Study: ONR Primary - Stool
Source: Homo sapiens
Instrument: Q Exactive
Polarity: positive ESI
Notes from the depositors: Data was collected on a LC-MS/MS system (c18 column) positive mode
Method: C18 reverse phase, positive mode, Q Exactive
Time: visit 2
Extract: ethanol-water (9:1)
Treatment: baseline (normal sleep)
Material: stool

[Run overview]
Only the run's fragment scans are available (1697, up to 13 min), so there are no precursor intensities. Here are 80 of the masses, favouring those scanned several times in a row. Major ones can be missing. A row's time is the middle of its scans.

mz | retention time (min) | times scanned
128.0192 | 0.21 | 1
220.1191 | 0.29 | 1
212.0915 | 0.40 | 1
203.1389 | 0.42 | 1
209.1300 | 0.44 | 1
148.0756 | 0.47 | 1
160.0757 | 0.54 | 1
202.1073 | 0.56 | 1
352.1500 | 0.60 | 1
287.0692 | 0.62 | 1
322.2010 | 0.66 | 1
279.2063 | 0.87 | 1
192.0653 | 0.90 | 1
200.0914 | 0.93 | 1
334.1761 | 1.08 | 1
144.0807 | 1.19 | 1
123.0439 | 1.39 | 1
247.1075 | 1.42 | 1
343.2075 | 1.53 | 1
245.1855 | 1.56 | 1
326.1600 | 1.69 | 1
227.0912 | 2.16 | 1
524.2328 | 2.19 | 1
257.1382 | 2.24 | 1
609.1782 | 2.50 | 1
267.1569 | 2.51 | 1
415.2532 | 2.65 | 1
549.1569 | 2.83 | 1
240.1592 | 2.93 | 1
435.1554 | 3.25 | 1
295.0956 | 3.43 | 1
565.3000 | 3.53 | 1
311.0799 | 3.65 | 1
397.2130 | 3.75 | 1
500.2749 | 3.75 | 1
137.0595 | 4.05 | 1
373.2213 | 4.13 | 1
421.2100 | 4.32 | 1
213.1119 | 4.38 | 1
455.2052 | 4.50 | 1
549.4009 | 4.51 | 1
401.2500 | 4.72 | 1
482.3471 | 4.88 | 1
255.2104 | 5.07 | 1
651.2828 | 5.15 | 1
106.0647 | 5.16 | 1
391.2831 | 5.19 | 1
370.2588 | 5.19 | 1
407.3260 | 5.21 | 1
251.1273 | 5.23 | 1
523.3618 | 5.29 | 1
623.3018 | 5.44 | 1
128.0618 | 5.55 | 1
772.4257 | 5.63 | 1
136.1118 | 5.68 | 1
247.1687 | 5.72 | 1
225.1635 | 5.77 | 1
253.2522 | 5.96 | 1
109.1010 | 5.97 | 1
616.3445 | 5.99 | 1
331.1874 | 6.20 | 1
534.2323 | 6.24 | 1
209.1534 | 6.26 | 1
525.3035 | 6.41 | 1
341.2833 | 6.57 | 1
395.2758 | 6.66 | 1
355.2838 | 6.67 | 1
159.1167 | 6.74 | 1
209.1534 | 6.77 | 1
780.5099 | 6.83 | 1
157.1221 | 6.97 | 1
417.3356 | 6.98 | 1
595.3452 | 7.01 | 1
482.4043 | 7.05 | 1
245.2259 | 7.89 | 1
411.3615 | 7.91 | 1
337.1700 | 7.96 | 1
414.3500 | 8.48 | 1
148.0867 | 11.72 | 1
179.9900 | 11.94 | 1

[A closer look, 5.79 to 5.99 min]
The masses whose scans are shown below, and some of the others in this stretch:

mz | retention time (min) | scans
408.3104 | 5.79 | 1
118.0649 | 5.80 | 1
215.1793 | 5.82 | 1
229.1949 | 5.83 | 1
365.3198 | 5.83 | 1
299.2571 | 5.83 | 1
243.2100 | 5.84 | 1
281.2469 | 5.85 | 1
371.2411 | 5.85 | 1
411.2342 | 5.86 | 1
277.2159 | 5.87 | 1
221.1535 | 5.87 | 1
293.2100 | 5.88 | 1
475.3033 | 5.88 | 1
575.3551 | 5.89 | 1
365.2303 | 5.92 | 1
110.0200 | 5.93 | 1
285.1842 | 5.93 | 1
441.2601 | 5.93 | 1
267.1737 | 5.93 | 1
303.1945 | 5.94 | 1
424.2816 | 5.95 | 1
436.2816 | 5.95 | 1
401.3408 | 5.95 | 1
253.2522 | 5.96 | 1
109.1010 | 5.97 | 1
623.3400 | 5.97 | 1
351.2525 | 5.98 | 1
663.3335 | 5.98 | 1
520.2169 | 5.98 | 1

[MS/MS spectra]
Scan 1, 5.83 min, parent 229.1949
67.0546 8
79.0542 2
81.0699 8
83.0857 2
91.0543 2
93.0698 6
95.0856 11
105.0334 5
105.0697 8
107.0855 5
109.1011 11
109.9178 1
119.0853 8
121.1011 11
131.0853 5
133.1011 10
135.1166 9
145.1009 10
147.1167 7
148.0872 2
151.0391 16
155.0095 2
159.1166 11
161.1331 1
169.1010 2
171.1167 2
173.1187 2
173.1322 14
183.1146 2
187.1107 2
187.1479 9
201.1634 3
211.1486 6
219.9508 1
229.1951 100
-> Composition C17H25+; not identified further.
Ranked candidates: CC1(CO)CCCC2(C)C3=C(C=CCC3)CCC12 as [M+H-H2O]+: 6%; CC12CCCC(O)(C1)C1CC3(CCCC3)C1C(O)C2 as [M+H-2H2O]+: 4%; Acetylcedrene, CC(=O)C1=C(C)C2CC3(C1)C(C)CCC3C2(C)C as [M+H-H2O]+: 4%; not listed: 86%
Peak assignments: 67.0546 C5H7+; 79.0542 C6H7+; 81.0699 C6H9+; 83.0857 C6H11+; 91.0543 C7H7+; 93.0698 C7H9+; 95.0856 C7H11+; 105.0697 C8H9+; 107.0855 C8H11+; 109.1011 C8H13+; 119.0853 C9H11+; 121.1011 C9H13+; 131.0853 C10H11+ (C7H14 lost); 133.1011 C10H13+ (C7H12 lost); 135.1166 C10H15+ (C7H10 lost); 145.1009 C11H13+ (C6H12 lost); 147.1167 C11H15+ (C6H10 lost); 159.1166 C12H15+ (C5H10 lost); 161.1331 C12H17+ (C5H8 lost); 171.1167 C13H15+ (C4H10 lost); 173.1322 C13H17+ (C4H8 lost); 187.1479 C14H19+ (C3H6 lost); 201.1634 C15H21+ (C2H4 lost); 229.1951 C17H25+ (precursor)

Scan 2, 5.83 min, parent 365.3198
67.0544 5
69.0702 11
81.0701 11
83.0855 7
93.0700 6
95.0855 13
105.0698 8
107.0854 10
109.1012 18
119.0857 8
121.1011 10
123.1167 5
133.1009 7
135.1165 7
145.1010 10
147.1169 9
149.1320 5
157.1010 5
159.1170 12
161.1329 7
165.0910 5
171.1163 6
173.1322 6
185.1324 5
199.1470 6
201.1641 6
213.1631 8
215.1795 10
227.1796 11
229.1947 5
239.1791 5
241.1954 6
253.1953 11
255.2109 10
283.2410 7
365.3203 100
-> Composition C27H41+; not identified further. Class: Steroids and steroid derivatives.
Ranked candidates for C27H44O2 [M+H-2H2O]+: CC(C)=CCCC(C)C1CCC2C3C(O)C=C4CC(O)CCC4(C)C3CCC12C: 9%; cholesta-5,7-dien-3beta,25-diol, CC(CCCC(C)(C)O)C1CCC2C3=CC=C4CC(O)CCC4(C)C3CCC21C: 4%; not listed: 87%
Peak assignments: 67.0544 C5H7+; 69.0702 C5H9+; 81.0701 C6H9+; 83.0855 C6H11+; 93.0700 C7H9+; 95.0855 C7H11+; 105.0698 C8H9+; 107.0854 C8H11+; 109.1012 C8H13+; 119.0857 C9H11+; 121.1011 C9H13+; 123.1167 C9H15+; 133.1009 C10H13+; 135.1165 C10H15+; 145.1010 C11H13+; 147.1169 C11H15+; 149.1320 C11H17+; 157.1010 C12H13+; 159.1170 C12H15+; 161.1329 C12H17+; 171.1163 C13H15+; 173.1322 C13H17+; 185.1324 C14H17+; 201.1641 C15H21+; 213.1631 C16H21+; 215.1795 C16H23+; 227.1796 C17H23+; 229.1947 C17H25+; 239.1791 C18H23+; 241.1954 C18H25+; 253.1953 C19H25+; 255.2109 C19H27+; 283.2410 C21H31+ (C6H10 lost); 365.3203 C27H41+ (precursor)

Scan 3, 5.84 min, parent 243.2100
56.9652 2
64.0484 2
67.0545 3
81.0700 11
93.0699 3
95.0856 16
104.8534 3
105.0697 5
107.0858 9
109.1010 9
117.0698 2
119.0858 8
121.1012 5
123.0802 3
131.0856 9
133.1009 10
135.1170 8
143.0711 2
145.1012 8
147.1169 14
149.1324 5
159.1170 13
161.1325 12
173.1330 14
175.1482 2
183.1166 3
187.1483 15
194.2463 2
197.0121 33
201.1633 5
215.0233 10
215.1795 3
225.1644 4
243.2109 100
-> Ion formula probably C18H27+.
Peak assignments: 67.0545 C5H7+; 81.0700 C6H9+; 93.0699 C7H9+; 95.0856 C7H11+; 105.0697 C8H9+; 107.0858 C8H11+; 109.1010 C8H13+; 117.0698 C9H9+; 119.0858 C9H11+; 121.1012 C9H13+; 131.0856 C10H11+; 133.1009 C10H13+; 135.1170 C10H15+; 145.1012 C11H13+ (C7H14 lost); 147.1169 C11H15+ (C7H12 lost); 149.1324 C11H17+ (C7H10 lost); 159.1170 C12H15+ (C6H12 lost); 161.1325 C12H17+ (C6H10 lost); 173.1330 C13H17+ (C5H10 lost); 175.1482 C13H19+ (C5H8 lost); 187.1483 C14H19+ (C4H8 lost); 201.1633 C15H21+ (C3H6 lost); 215.1795 C16H23+ (C2H4 lost); 243.2109 C18H27+ (precursor)

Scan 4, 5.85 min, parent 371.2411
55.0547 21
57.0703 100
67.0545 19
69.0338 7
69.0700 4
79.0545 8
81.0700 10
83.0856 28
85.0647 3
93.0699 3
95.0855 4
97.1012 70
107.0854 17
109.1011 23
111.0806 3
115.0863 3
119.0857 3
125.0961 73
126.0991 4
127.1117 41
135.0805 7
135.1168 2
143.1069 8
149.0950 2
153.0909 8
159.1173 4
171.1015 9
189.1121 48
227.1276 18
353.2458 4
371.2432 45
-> Ion formula probably C20H35O6+.
Peak assignments: 55.0547 C4H7+; 57.0703 C4H9+; 67.0545 C5H7+; 69.0338 C4H5O+; 69.0700 C5H9+; 79.0545 C6H7+; 81.0700 C6H9+; 83.0856 C6H11+; 95.0855 C7H11+; 97.1012 C7H13+; 107.0854 C8H11+; 109.1011 C8H13+; 125.0961 C8H13O+; 127.1117 C8H15O+; 135.0805 C9H11O+; 143.1069 C8H15O2+; 153.0909 C9H13O2+; 159.1173 C12H15+; 171.1015 C9H15O3+; 189.1121 C9H17O4+; 227.1276 C12H19O4+; 371.2432 C20H35O6+ (precursor)

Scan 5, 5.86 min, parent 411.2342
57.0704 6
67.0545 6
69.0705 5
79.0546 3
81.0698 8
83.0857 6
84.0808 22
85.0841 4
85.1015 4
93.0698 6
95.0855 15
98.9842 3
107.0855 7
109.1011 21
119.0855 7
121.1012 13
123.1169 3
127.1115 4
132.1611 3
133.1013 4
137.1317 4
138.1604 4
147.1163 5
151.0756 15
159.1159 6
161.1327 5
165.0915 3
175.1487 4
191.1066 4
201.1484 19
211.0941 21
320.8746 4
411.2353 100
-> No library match. No formula scored well. Small ions: 165.0915 C10H13O2+, 161.1327 C12H17+, 151.0756 C9H11O2+, 147.1163 C11H15+, 133.1013 C10H13+, 127.1115 C8H15O+, 123.1169 C9H15+, 121.1012 C9H13+, 119.0855 C9H11+, 109.1011 C8H13+, 107.0855 C8H11+, 95.0855 C7H11+, 93.0698 C7H9+, 85.1015 C6H13+, 84.0808 C5H10N+, 83.0857 C6H11+, 81.0698 C6H9+, 79.0546 C6H7+, 67.0545 C5H7+, 57.0704 C4H9+.

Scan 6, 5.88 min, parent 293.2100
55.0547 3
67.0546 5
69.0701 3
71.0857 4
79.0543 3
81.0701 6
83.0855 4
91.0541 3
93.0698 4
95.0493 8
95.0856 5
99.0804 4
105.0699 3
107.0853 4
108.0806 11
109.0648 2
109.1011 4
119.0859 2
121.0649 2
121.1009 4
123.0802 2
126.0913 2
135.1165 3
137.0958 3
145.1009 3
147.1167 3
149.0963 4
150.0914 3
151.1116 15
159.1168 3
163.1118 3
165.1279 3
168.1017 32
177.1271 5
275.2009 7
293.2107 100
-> Composition C18H29O3+; not identified further.
Peak assignments: 55.0547 C4H7+; 67.0546 C5H7+; 69.0701 C5H9+; 71.0857 C5H11+; 79.0543 C6H7+; 81.0701 C6H9+; 83.0855 C6H11+; 91.0541 C7H7+; 93.0698 C7H9+; 95.0493 C6H7O+; 95.0856 C7H11+; 99.0804 C6H11O+; 105.0699 C8H9+; 107.0853 C8H11+; 109.0648 C7H9O+; 109.1011 C8H13+; 119.0859 C9H11+; 121.0649 C8H9O+; 121.1009 C9H13+; 123.0802 C8H11O+; 135.1165 C10H15+; 137.0958 C9H13O+; 145.1009 C11H13+; 147.1167 C11H15+; 149.0963 C10H13O+; 151.1116 C10H15O+; 159.1168 C12H15+; 163.1118 C11H15O+; 165.1279 C11H17O+; 177.1271 C12H17O+; 275.2009 C18H27O2+ (H2O lost); 293.2107 C18H29O3+ (precursor)

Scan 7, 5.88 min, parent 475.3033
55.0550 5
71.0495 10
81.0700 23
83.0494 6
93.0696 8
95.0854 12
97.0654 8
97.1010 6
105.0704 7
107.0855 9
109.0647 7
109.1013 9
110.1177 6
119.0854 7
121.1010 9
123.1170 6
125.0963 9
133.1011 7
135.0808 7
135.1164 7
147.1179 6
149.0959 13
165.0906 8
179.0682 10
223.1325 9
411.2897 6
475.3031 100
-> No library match. Formula candidates: C28H43O6+ 0.28. Small ions: 149.0959 C10H13O+, 135.1164 C10H15+, 135.0808 C9H11O+, 133.1011 C10H13+, 125.0963 C8H13O+, 123.1170 C9H15+, 121.1010 C9H13+, 119.0854 C9H11+, 109.1013 C8H13+, 109.0647 C7H9O+, 107.0855 C8H11+, 105.0704 C8H9+, 97.1010 C7H13+, 95.0854 C7H11+, 93.0696 C7H9+, 83.0494 C5H7O+, 81.0700 C6H9+, 71.0495 C4H7O+.

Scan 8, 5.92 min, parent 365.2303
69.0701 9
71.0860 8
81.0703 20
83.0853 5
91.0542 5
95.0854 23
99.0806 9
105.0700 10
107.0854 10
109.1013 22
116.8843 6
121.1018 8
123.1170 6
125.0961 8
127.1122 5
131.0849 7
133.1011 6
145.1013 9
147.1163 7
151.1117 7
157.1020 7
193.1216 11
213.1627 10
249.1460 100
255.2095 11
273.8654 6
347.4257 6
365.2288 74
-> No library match. No formula scored well. Small ions: 151.1117 C10H15O+, 147.1163 C11H15+, 145.1013 C11H13+, 133.1011 C10H13+, 131.0849 C10H11+, 127.1122 C8H15O+, 125.0961 C8H13O+, 123.1170 C9H15+, 121.1018 C9H13+, 109.1013 C8H13+, 107.0854 C8H11+, 105.0700 C8H9+, 99.0806 C6H11O+, 95.0854 C7H11+, 83.0853 C6H11+, 81.0703 C6H9+, 71.0860 C5H11+, 69.0701 C5H9+.

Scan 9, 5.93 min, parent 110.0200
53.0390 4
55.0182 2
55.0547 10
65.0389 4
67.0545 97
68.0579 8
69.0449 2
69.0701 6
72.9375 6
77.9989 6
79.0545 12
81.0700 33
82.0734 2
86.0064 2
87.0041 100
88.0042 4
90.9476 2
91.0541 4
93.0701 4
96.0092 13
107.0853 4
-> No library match. No formula scored well.

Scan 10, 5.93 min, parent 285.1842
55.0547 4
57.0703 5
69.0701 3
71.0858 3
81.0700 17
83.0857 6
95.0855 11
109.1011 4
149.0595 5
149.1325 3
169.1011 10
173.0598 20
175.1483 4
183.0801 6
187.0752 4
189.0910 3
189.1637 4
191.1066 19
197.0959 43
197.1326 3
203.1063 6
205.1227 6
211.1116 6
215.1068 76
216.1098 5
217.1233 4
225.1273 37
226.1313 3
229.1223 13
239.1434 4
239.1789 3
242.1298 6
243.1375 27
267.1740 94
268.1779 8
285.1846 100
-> Composition C19H25O2+; not identified further.
Peak assignments: 55.0547 C4H7+; 57.0703 C4H9+; 81.0700 C6H9+; 83.0857 C6H11+; 95.0855 C7H11+; 109.1011 C8H13+; 149.0595 C9H9O2+; 169.1011 C13H13+; 173.0598 C11H9O2+; 183.0801 C13H11O+; 189.1637 C14H21+ (C5H4O2 lost); 191.1066 C12H15O2+ (C7H10 lost); 197.0959 C14H13O+ (C5H12O lost); 203.1063 C13H15O2+ (C6H10 lost); 205.1227 C13H17O2+ (C6H8 lost); 211.1116 C15H15O+ (C4H10O lost); 215.1068 C14H15O2+ (C5H10 lost); 225.1273 C16H17O+ (C3H8O lost); 229.1223 C15H17O2+ (C4H8 lost); 243.1375 C16H19O2+ (C3H6 lost); 267.1740 C19H23O+ (H2O lost); 285.1846 C19H25O2+ (precursor)

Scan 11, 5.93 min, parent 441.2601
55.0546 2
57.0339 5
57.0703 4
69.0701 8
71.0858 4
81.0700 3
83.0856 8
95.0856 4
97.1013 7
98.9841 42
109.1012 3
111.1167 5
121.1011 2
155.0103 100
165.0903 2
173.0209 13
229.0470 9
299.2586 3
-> Tentatively the lipid LPG O-14:1 (C20H41O8P, [M+H]+).
Peak assignments: 57.0339 C3H5O+; 57.0703 C4H9+; 69.0701 C5H9+; 83.0856 C6H11+; 97.1013 C7H13+; 98.9841 H4O4P+; 111.1167 C8H15+; 155.0103 C3H8O5P+; 173.0209 C3H10O6P+; 229.0470 C6H14O7P+

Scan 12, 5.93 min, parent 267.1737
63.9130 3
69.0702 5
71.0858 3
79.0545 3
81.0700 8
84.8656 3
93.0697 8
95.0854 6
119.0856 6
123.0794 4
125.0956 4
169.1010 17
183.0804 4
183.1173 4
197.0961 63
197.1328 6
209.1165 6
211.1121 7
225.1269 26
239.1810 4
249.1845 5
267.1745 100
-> Composition C19H23O+; not identified further.
Peak assignments: 69.0702 C5H9+; 71.0858 C5H11+; 79.0545 C6H7+; 81.0700 C6H9+; 93.0697 C7H9+; 95.0854 C7H11+; 119.0856 C9H11+; 123.0794 C8H11O+; 125.0956 C8H13O+; 169.1010 C13H13+ (C6H10O lost); 183.0804 C13H11O+ (C6H12 lost); 183.1173 C14H15+ (C5H8O lost); 197.0961 C14H13O+ (C5H10 lost); 197.1328 C15H17+ (C4H6O lost); 211.1121 C15H15O+ (C4H8 lost); 225.1269 C16H17O+ (C3H6 lost); 267.1745 C19H23O+ (precursor)

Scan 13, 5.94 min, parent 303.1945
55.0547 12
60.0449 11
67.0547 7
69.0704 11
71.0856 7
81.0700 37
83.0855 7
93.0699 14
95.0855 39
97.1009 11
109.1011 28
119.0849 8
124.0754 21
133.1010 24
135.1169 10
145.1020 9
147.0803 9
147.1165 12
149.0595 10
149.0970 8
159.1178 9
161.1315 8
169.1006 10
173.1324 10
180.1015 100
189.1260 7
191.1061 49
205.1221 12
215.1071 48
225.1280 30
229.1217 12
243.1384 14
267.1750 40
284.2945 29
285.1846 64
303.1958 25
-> Ion formula probably C19H27O3+.
Peak assignments: 55.0547 C4H7+; 67.0547 C5H7+; 69.0704 C5H9+; 71.0856 C5H11+; 81.0700 C6H9+; 83.0855 C6H11+; 93.0699 C7H9+; 95.0855 C7H11+; 97.1009 C7H13+; 109.1011 C8H13+; 119.0849 C9H11+; 133.1010 C10H13+; 135.1169 C10H15+; 145.1020 C11H13+; 147.0803 C10H11O+; 147.1165 C11H15+; 149.0595 C9H9O2+; 149.0970 C10H13O+; 161.1315 C12H17+; 169.1006 C13H13+; 173.1324 C13H17+; 191.1061 C12H15O2+; 205.1221 C13H17O2+ (C6H10O lost); 215.1071 C14H15O2+ (C5H12O lost); 225.1280 C16H17O+; 229.1217 C15H17O2+ (C4H10O lost); 243.1384 C16H19O2+ (C3H8O lost); 267.1750 C19H23O+ (2 H2O lost); 285.1846 C19H25O2+ (H2O lost); 303.1958 C19H27O3+ (precursor)

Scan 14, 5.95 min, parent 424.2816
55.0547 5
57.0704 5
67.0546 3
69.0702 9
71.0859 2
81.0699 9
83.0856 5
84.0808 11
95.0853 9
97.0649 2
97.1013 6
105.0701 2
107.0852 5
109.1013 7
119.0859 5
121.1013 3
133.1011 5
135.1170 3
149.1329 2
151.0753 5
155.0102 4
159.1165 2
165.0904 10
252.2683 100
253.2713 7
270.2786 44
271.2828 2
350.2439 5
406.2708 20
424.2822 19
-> Probably LPE O-15:1, C20H42NO6P, as [M+H]+.
Peak assignments: 55.0547 C4H7+; 57.0704 C4H9+; 69.0702 C5H9+; 81.0699 C6H9+; 83.0856 C6H11+; 84.0808 C5H10N+; 95.0853 C7H11+; 97.1013 C7H13+; 107.0852 C8H11+; 109.1013 C8H13+; 119.0859 C9H11+; 133.1011 C10H13+; 151.0753 C9H11O2+; 155.0102 C3H8O5P+; 165.0904 C10H13O2+; 252.2683 C17H34N+; 270.2786 C17H36NO+; 350.2439 C17H37NO4P+ (C3H6O2 lost); 406.2708 C20H41NO5P+ (H2O lost); 424.2822 C20H43NO6P+ (precursor)

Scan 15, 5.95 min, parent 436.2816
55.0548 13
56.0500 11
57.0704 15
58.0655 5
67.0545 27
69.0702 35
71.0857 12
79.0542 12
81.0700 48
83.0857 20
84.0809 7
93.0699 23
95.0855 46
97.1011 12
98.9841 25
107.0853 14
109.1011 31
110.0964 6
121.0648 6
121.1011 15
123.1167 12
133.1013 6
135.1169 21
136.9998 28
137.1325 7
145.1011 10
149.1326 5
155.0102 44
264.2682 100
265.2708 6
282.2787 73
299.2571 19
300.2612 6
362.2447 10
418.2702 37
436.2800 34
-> Tentatively the lipid LPE O-16:2 (C21H42NO6P, [M+H]+).
Peak assignments: 55.0548 C4H7+; 56.0500 C3H6N+; 57.0704 C4H9+; 58.0655 C3H8N+; 67.0545 C5H7+; 69.0702 C5H9+; 71.0857 C5H11+; 79.0542 C6H7+; 81.0700 C6H9+; 83.0857 C6H11+; 84.0809 C5H10N+; 93.0699 C7H9+; 95.0855 C7H11+; 97.1011 C7H13+; 98.9841 H4O4P+; 107.0853 C8H11+; 109.1011 C8H13+; 110.0964 C7H12N+; 121.0648 C8H9O+; 121.1011 C9H13+; 123.1167 C9H15+; 133.1013 C10H13+; 135.1169 C10H15+; 136.9998 C3H6O4P+; 137.1325 C10H17+; 145.1011 C11H13+; 149.1326 C11H17+; 155.0102 C3H8O5P+; 264.2682 C18H34N+; 282.2787 C18H36NO+; 299.2571 C18H35O3+; 362.2447 C18H37NO4P+ (C3H6O2 lost); 418.2702 C21H41NO5P+ (H2O lost); 436.2800 C21H43NO6P+ (precursor)

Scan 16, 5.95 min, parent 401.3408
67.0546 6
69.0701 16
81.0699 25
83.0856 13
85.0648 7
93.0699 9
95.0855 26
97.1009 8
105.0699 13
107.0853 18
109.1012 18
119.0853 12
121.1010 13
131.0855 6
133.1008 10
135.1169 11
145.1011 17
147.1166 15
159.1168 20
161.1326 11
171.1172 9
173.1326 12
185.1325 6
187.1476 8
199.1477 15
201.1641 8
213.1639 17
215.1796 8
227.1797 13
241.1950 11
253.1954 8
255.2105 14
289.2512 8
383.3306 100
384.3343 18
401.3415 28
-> Composition C27H45O2+; not identified further. Class: Steroids and steroid derivatives.
Peak assignments: 67.0546 C5H7+; 69.0701 C5H9+; 81.0699 C6H9+; 83.0856 C6H11+; 85.0648 C5H9O+; 93.0699 C7H9+; 95.0855 C7H11+; 97.1009 C7H13+; 105.0699 C8H9+; 107.0853 C8H11+; 109.1012 C8H13+; 119.0853 C9H11+; 121.1010 C9H13+; 131.0855 C10H11+; 133.1008 C10H13+; 135.1169 C10H15+; 145.1011 C11H13+; 147.1166 C11H15+; 159.1168 C12H15+; 161.1326 C12H17+; 171.1172 C13H15+; 173.1326 C13H17+; 185.1325 C14H17+; 187.1476 C14H19+; 199.1477 C15H19+; 201.1641 C15H21+; 213.1639 C16H21+; 215.1796 C16H23+; 227.1797 C17H23+; 241.1950 C18H25+; 255.2105 C19H27+; 383.3306 C27H43O+ (H2O lost); 401.3415 C27H45O2+ (precursor)

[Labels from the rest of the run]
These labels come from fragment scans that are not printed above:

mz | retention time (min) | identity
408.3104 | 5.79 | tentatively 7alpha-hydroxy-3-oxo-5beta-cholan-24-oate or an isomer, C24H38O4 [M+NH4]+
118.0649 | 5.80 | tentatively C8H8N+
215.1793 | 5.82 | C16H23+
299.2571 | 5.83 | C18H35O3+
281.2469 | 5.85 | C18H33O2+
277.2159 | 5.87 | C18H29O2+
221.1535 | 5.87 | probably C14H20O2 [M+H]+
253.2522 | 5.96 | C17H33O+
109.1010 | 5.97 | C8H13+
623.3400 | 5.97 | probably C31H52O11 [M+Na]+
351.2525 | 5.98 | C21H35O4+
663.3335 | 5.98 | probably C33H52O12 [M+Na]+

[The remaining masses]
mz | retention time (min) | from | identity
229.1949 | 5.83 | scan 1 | C17H25+
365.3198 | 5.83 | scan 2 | C27H41+
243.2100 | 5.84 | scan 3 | tentatively C18H27+
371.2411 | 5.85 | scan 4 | tentatively C20H35O6+
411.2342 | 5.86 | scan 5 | unknown
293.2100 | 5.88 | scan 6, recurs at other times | C18H29O3+ (perhaps background, or a peak's tail)
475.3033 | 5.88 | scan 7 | unknown
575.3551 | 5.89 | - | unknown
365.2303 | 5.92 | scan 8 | unknown
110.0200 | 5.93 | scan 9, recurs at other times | unknown (perhaps background, or a peak's tail)
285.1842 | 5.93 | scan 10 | C19H25O2+
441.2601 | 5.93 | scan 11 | tentatively LPG O-14:1, C20H41O8P [M+H]+
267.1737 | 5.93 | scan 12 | C19H23O+
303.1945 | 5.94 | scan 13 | tentatively C19H27O3+
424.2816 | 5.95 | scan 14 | likely LPE O-15:1, C20H42NO6P [M+H]+
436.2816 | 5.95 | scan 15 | tentatively LPE O-16:2, C21H42NO6P [M+H]+
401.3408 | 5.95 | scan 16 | C27H45O2+
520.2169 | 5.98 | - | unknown